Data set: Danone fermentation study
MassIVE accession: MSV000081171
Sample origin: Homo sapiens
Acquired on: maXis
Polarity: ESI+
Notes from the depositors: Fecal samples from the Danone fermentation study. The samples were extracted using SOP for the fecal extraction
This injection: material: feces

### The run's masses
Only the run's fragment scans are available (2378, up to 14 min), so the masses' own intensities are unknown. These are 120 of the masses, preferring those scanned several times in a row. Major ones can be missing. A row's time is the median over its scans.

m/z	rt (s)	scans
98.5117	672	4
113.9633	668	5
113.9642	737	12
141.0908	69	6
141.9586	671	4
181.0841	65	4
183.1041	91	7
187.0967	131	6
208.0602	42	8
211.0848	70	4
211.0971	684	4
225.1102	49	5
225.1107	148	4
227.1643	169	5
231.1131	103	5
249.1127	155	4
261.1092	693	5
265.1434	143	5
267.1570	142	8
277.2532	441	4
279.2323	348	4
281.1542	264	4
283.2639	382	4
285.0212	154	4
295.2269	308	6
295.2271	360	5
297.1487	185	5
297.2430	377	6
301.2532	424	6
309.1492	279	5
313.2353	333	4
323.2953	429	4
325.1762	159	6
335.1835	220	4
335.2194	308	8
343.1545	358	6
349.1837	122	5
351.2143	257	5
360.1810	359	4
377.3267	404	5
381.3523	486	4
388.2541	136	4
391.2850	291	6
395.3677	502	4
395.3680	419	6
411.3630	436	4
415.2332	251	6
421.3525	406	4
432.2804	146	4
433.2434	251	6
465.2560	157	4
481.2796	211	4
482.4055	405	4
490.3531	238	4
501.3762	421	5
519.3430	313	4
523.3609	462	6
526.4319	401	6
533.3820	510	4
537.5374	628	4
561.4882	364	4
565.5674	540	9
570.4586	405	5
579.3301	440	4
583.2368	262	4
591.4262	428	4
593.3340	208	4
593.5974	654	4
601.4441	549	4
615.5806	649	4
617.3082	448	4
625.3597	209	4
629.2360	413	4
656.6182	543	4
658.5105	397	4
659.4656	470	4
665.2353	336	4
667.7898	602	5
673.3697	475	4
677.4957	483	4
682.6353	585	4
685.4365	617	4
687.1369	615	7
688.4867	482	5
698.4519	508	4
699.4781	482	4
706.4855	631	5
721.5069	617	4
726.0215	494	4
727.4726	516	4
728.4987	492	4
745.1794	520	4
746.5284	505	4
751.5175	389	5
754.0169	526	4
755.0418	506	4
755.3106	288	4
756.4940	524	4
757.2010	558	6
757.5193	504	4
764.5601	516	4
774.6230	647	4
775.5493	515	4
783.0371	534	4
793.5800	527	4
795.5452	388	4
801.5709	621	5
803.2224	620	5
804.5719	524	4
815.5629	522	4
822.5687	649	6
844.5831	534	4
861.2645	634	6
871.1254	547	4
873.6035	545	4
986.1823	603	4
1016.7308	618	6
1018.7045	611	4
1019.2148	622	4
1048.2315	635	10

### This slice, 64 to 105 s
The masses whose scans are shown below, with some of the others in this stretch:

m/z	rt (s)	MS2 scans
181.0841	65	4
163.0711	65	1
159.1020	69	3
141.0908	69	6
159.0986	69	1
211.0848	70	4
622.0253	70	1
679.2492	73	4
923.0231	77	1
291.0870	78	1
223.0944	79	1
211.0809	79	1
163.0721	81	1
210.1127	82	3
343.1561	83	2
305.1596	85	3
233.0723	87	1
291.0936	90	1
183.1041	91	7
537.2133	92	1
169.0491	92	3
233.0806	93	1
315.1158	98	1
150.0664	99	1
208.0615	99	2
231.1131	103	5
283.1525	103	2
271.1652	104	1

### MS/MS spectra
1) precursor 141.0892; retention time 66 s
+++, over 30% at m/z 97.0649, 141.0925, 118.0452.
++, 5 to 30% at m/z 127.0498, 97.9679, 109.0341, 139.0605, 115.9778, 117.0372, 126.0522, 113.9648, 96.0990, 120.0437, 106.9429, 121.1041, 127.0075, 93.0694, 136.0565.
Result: Fragments with one fitting formula: 97.0649 C6H9O+, 93.0694 C7H9+. No formula scored well. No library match.

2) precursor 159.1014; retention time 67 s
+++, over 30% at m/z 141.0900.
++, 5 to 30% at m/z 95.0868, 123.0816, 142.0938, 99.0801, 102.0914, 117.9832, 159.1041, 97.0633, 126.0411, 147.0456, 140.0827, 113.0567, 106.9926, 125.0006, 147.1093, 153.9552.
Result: C8H15O3+; most likely C8H14O3 as [M+H]+. No structure assigned. (p = 0.82).
Peaks:
  99.0801 C6H11O+ (C2H4O2 lost)
  141.0900 C8H13O2+ (H2O lost)

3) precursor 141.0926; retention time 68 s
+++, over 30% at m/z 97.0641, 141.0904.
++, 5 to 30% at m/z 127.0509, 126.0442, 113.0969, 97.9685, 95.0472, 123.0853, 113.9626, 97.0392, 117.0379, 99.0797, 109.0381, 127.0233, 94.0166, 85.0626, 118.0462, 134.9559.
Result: Neutral losses: CO to 113.0969. No formula scored well. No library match.

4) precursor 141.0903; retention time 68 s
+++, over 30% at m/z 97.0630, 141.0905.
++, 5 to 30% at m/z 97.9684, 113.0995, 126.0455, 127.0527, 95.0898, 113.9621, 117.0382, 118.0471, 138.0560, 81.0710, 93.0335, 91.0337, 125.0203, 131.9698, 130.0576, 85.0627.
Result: The ion is C8H13O2+. A better scan would help confirm this. Some main peaks are unassigned, so the spectrum may be mixed.

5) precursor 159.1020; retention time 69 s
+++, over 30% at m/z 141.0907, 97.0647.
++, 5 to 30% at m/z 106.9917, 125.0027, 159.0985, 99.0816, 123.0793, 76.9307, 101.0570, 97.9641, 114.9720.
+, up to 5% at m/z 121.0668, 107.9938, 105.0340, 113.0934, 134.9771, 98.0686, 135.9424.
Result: C8H15O3+; most likely C8H14O3 as [M+H]+. No structure assigned. A better scan would help confirm this. (p = 0.90).
Peaks:
  97.0647 C6H9O+ (C2H6O2 lost)
  141.0907 C8H13O2+ (H2O lost)

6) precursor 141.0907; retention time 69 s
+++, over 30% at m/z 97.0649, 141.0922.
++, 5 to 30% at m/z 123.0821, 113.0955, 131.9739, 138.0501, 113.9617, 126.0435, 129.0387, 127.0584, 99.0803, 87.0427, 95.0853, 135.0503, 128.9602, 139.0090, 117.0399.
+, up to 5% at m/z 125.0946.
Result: The ion is C8H13O2+. A better scan would help confirm this. (p = 0.96).
Peaks:
  95.0853 C7H11+ (CH2O2 lost)
  97.0649 C6H9O+ (C2H4O lost)
  99.0803 C6H11O+ (C2H2O lost)
  113.0955 C7H13O+ (CO lost)
  141.0922 C8H13O2+ precursor

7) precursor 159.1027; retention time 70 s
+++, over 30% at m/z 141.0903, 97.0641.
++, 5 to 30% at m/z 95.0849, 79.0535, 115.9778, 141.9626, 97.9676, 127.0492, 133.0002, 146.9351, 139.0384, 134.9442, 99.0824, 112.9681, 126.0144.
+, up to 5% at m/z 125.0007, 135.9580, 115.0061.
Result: Fragments with one fitting formula: 95.0849 C7H11+. No formula scored well. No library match.

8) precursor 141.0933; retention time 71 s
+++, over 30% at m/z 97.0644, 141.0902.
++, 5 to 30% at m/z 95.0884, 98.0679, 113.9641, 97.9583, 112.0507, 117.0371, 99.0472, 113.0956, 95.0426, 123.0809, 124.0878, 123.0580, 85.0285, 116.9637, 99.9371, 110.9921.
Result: Neutral losses: CH2O2 to 95.0884. Fragments with one fitting formula: 123.0809 C8H11O+. No formula scored well. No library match.

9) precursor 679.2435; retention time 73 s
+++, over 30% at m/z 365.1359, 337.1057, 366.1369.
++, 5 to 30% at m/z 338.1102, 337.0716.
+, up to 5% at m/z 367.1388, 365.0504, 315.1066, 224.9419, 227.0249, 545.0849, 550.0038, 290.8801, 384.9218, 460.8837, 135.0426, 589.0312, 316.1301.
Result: Ion formula probably C35H35N8O5S+. A better scan would help confirm this. (p = 0.67).
Peaks:
  337.1057 C20H17O5+
Candidates for C35H34N8O5S [M+H]+, with the chance of each:
  [C-]#[N+]C(=Cc1cc2c(s1)-c1ccc(N(C)CCOC(=O)NCc3ccc(COc4nc(N)nc5nc[nH]c45)cc3)cc1C2(C)C)C(=O)OC, p=10%
  COC(=O)C(C#N)=Cc1cc2c(s1)-c1ccc(N(C)CCOC(=O)NCc3ccc(COc4nc(N)nc5nc[nH]c45)cc3)cc1C2(C)C, p=4%
  something else, p=86%

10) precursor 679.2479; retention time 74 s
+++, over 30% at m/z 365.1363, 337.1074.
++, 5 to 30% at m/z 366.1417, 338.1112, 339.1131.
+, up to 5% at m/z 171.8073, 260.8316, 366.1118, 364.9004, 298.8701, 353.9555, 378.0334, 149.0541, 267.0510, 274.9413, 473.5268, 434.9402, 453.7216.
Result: Ion formula probably C35H35N8O5S+. A better scan would help confirm this. (p = 0.59).
Candidates for C35H34N8O5S [M+H]+, with the chance of each:
  [C-]#[N+]C(=Cc1cc2c(s1)-c1ccc(N(C)CCOC(=O)NCc3ccc(COc4nc(N)nc5nc[nH]c45)cc3)cc1C2(C)C)C(=O)OC, p=9%
  COC(=O)C(C#N)=Cc1cc2c(s1)-c1ccc(N(C)CCOC(=O)NCc3ccc(COc4nc(N)nc5nc[nH]c45)cc3)cc1C2(C)C, p=4%
  something else, p=87%

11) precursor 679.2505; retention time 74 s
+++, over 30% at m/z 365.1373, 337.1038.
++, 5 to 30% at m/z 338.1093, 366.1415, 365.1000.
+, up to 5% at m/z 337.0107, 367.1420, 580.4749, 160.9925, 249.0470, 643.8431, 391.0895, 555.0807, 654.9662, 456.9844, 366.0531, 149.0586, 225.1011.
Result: Tentative formulas, best first: C35H39N2O12+, score 0.24; C27H43N4O14S+, score 0.08. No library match.

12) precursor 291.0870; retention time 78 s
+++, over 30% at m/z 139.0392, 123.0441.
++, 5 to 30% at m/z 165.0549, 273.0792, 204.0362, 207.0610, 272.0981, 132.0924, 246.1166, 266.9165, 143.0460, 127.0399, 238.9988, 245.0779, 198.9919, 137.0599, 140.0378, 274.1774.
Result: [M+H]+ of C15H14O6; best candidate, uncertain: epicatechin, Oc1cc(O)c2c(c1)OC(c1ccc(O)c(O)c1)C(O)C2. (p = 0.58).
Peaks:
  123.0441 C7H7O2+
  137.0599 C8H9O2+
  139.0392 C7H7O3+
  165.0549 C9H9O3+
Candidates for C15H14O6 [M+H]+, with the chance of each:
  epicatechin, Oc1cc(O)c2c(c1)OC(c1ccc(O)c(O)c1)C(O)C2, p=58%
  Robinetinidol, Oc1ccc2c(c1)OC(c1cc(O)c(O)c(O)c1)C(O)C2, p=4%
  something else, p=38%

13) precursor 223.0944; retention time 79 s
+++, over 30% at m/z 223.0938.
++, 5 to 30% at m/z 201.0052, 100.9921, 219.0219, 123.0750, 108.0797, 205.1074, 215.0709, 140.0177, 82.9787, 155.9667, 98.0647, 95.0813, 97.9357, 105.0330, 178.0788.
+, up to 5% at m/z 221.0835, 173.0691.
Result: Ion formula probably C10H16NaO4+. A better scan would help confirm this.

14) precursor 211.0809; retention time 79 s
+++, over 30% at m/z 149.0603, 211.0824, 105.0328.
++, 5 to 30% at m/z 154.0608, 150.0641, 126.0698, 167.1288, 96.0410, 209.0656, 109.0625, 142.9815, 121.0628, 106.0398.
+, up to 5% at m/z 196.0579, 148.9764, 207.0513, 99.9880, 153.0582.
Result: Fragments with one fitting formula: 154.0608 C6H8N3O2+, 106.0398 C5H4N3+. No formula scored well. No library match.

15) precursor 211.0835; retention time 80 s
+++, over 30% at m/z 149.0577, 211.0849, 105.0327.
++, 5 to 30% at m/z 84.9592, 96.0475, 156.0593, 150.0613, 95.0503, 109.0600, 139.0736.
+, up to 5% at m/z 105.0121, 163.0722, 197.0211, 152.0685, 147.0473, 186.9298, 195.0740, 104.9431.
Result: Tentative formulas, best first: C8H11N4O3+, score 0.14. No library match.

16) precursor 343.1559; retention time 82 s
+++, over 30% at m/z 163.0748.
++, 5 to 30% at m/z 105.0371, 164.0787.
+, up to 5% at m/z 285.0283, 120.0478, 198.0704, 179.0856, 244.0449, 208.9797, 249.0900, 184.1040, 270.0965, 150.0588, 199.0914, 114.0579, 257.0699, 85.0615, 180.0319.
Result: Likely Di(propylene glycol) dibenzoate, CC(COCC(C)OC(=O)c1ccccc1)OC(=O)c1ccccc1 (C20H22O5, [M+H]+). A better scan would help confirm this. (p = 0.71).
Peaks:
  163.0748 C10H11O2+ (piece *CC(C)OC(=O)c1ccccc1)
Candidates for C20H22O5 [M+H]+, with the chance of each:
  Di(propylene glycol) dibenzoate, CC(COCC(C)OC(=O)c1ccccc1)OC(=O)c1ccccc1, p=71%
  2-(2-benzoyloxypropoxy)propyl benzoate, CC(COC(=O)c1ccccc1)OCC(C)OC(=O)c1ccccc1, p=5%
  something else, p=24%

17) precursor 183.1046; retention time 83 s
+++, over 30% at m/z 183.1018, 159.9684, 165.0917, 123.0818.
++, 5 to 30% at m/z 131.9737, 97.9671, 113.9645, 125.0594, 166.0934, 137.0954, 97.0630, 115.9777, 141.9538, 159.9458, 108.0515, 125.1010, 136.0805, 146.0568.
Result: No formula scored well. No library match.

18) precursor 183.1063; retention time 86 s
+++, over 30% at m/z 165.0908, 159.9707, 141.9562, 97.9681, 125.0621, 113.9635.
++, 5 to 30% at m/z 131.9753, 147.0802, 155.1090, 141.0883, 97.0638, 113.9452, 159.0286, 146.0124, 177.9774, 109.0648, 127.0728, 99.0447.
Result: Likely inorganic or metal-containing ion. A better scan would help confirm this. (p = 0.78)

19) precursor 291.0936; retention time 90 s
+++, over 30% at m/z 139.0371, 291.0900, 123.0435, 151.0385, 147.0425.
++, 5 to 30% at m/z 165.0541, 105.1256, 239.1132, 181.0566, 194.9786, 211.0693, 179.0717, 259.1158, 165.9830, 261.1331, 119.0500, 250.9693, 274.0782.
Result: Ion formula probably C8H19O11+. Possibly formed in the source. Some main peaks are unassigned, so the spectrum may be mixed.

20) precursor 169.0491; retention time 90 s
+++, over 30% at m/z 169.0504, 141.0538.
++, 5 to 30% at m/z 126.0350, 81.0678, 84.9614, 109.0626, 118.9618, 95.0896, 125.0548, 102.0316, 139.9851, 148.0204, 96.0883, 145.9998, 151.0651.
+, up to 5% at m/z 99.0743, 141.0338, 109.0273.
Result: C8H9O4+; most likely C8H8O4 as [M+H]+. No structure assigned.

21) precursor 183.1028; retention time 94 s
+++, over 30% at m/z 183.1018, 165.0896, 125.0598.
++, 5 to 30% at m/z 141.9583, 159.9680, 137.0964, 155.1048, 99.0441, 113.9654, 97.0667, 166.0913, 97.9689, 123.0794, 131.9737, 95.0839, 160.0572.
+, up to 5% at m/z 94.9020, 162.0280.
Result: Neutral losses: CH2O2 to 137.0964. Fragments with one fitting formula: 137.0964 C9H13O+, 125.0598 C7H9O2+, 99.0441 C5H7O2+. No formula scored well. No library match.

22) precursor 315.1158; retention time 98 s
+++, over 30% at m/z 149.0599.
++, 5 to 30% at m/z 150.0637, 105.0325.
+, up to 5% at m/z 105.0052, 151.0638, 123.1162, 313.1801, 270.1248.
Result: Tentative formulas, best first: C11H20N2NaO7+, score 0.16. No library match.

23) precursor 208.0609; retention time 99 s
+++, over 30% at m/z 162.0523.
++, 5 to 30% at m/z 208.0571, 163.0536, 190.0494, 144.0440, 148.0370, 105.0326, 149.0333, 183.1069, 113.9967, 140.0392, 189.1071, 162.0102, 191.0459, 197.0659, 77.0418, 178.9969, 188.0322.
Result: The ion is C10H10NO4+. A better scan would help confirm this.

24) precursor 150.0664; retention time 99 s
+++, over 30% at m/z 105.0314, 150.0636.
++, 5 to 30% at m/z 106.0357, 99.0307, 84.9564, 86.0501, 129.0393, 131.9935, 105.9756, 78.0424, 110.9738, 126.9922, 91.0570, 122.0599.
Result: The ion is C7H8N3O+. A better scan would help confirm this. (p = 0.96).
Peaks:
  105.0314 C5H3N3+•
Candidates for C7H7N3O [M+H]+, with the chance of each:
  N-diazenylbenzamide, N=NNC(=O)c1ccccc1, p=16%
  something else, p=84%

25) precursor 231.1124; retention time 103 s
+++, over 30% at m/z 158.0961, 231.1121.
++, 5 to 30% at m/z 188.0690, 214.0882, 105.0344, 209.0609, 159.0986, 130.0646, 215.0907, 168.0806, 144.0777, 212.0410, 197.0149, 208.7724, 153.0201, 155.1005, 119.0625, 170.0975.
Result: C13H15N2O2+; most likely C13H14N2O2 as [M+H]+. No structure assigned.

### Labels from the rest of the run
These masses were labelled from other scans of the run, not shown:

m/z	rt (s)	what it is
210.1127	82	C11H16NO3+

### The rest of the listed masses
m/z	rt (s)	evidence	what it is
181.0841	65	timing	probably [M+Na]+ of the molecule that gives 159.1020 (C8H14O3)
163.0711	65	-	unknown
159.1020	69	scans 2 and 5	probably C8H14O3 [M+H]+
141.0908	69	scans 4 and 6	probably C8H13O2+ (the spectrum may be mixed)
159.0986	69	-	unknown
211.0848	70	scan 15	unknown
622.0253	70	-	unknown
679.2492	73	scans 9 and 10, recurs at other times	tentatively C35H35N8O5S+ (perhaps background, or a peak's tail)
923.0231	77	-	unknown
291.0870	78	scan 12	tentatively epicatechin, C15H14O6 [M+H]+
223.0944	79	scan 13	tentatively C10H16NaO4+
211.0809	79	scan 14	unknown
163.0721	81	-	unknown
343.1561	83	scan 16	likely Di(propylene glycol) dibenzoate, C20H22O5 [M+H]+, usually a lab contaminant
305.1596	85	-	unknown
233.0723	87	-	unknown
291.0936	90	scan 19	tentatively C8H19O11+ (the spectrum may be mixed)
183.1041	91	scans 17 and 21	unknown
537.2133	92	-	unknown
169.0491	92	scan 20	probably C8H8O4 [M+H]+
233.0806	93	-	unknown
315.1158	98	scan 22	unknown
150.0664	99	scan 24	probably C7H8N3O+
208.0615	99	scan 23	probably C10H10NO4+
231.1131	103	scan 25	probably C13H14N2O2 [M+H]+
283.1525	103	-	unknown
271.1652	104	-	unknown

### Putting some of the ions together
- At 69 s, 2 masses probably come from one molecule, C8H14O3: 159.1020 [M+H]+ and 181.0841 [M+Na]+.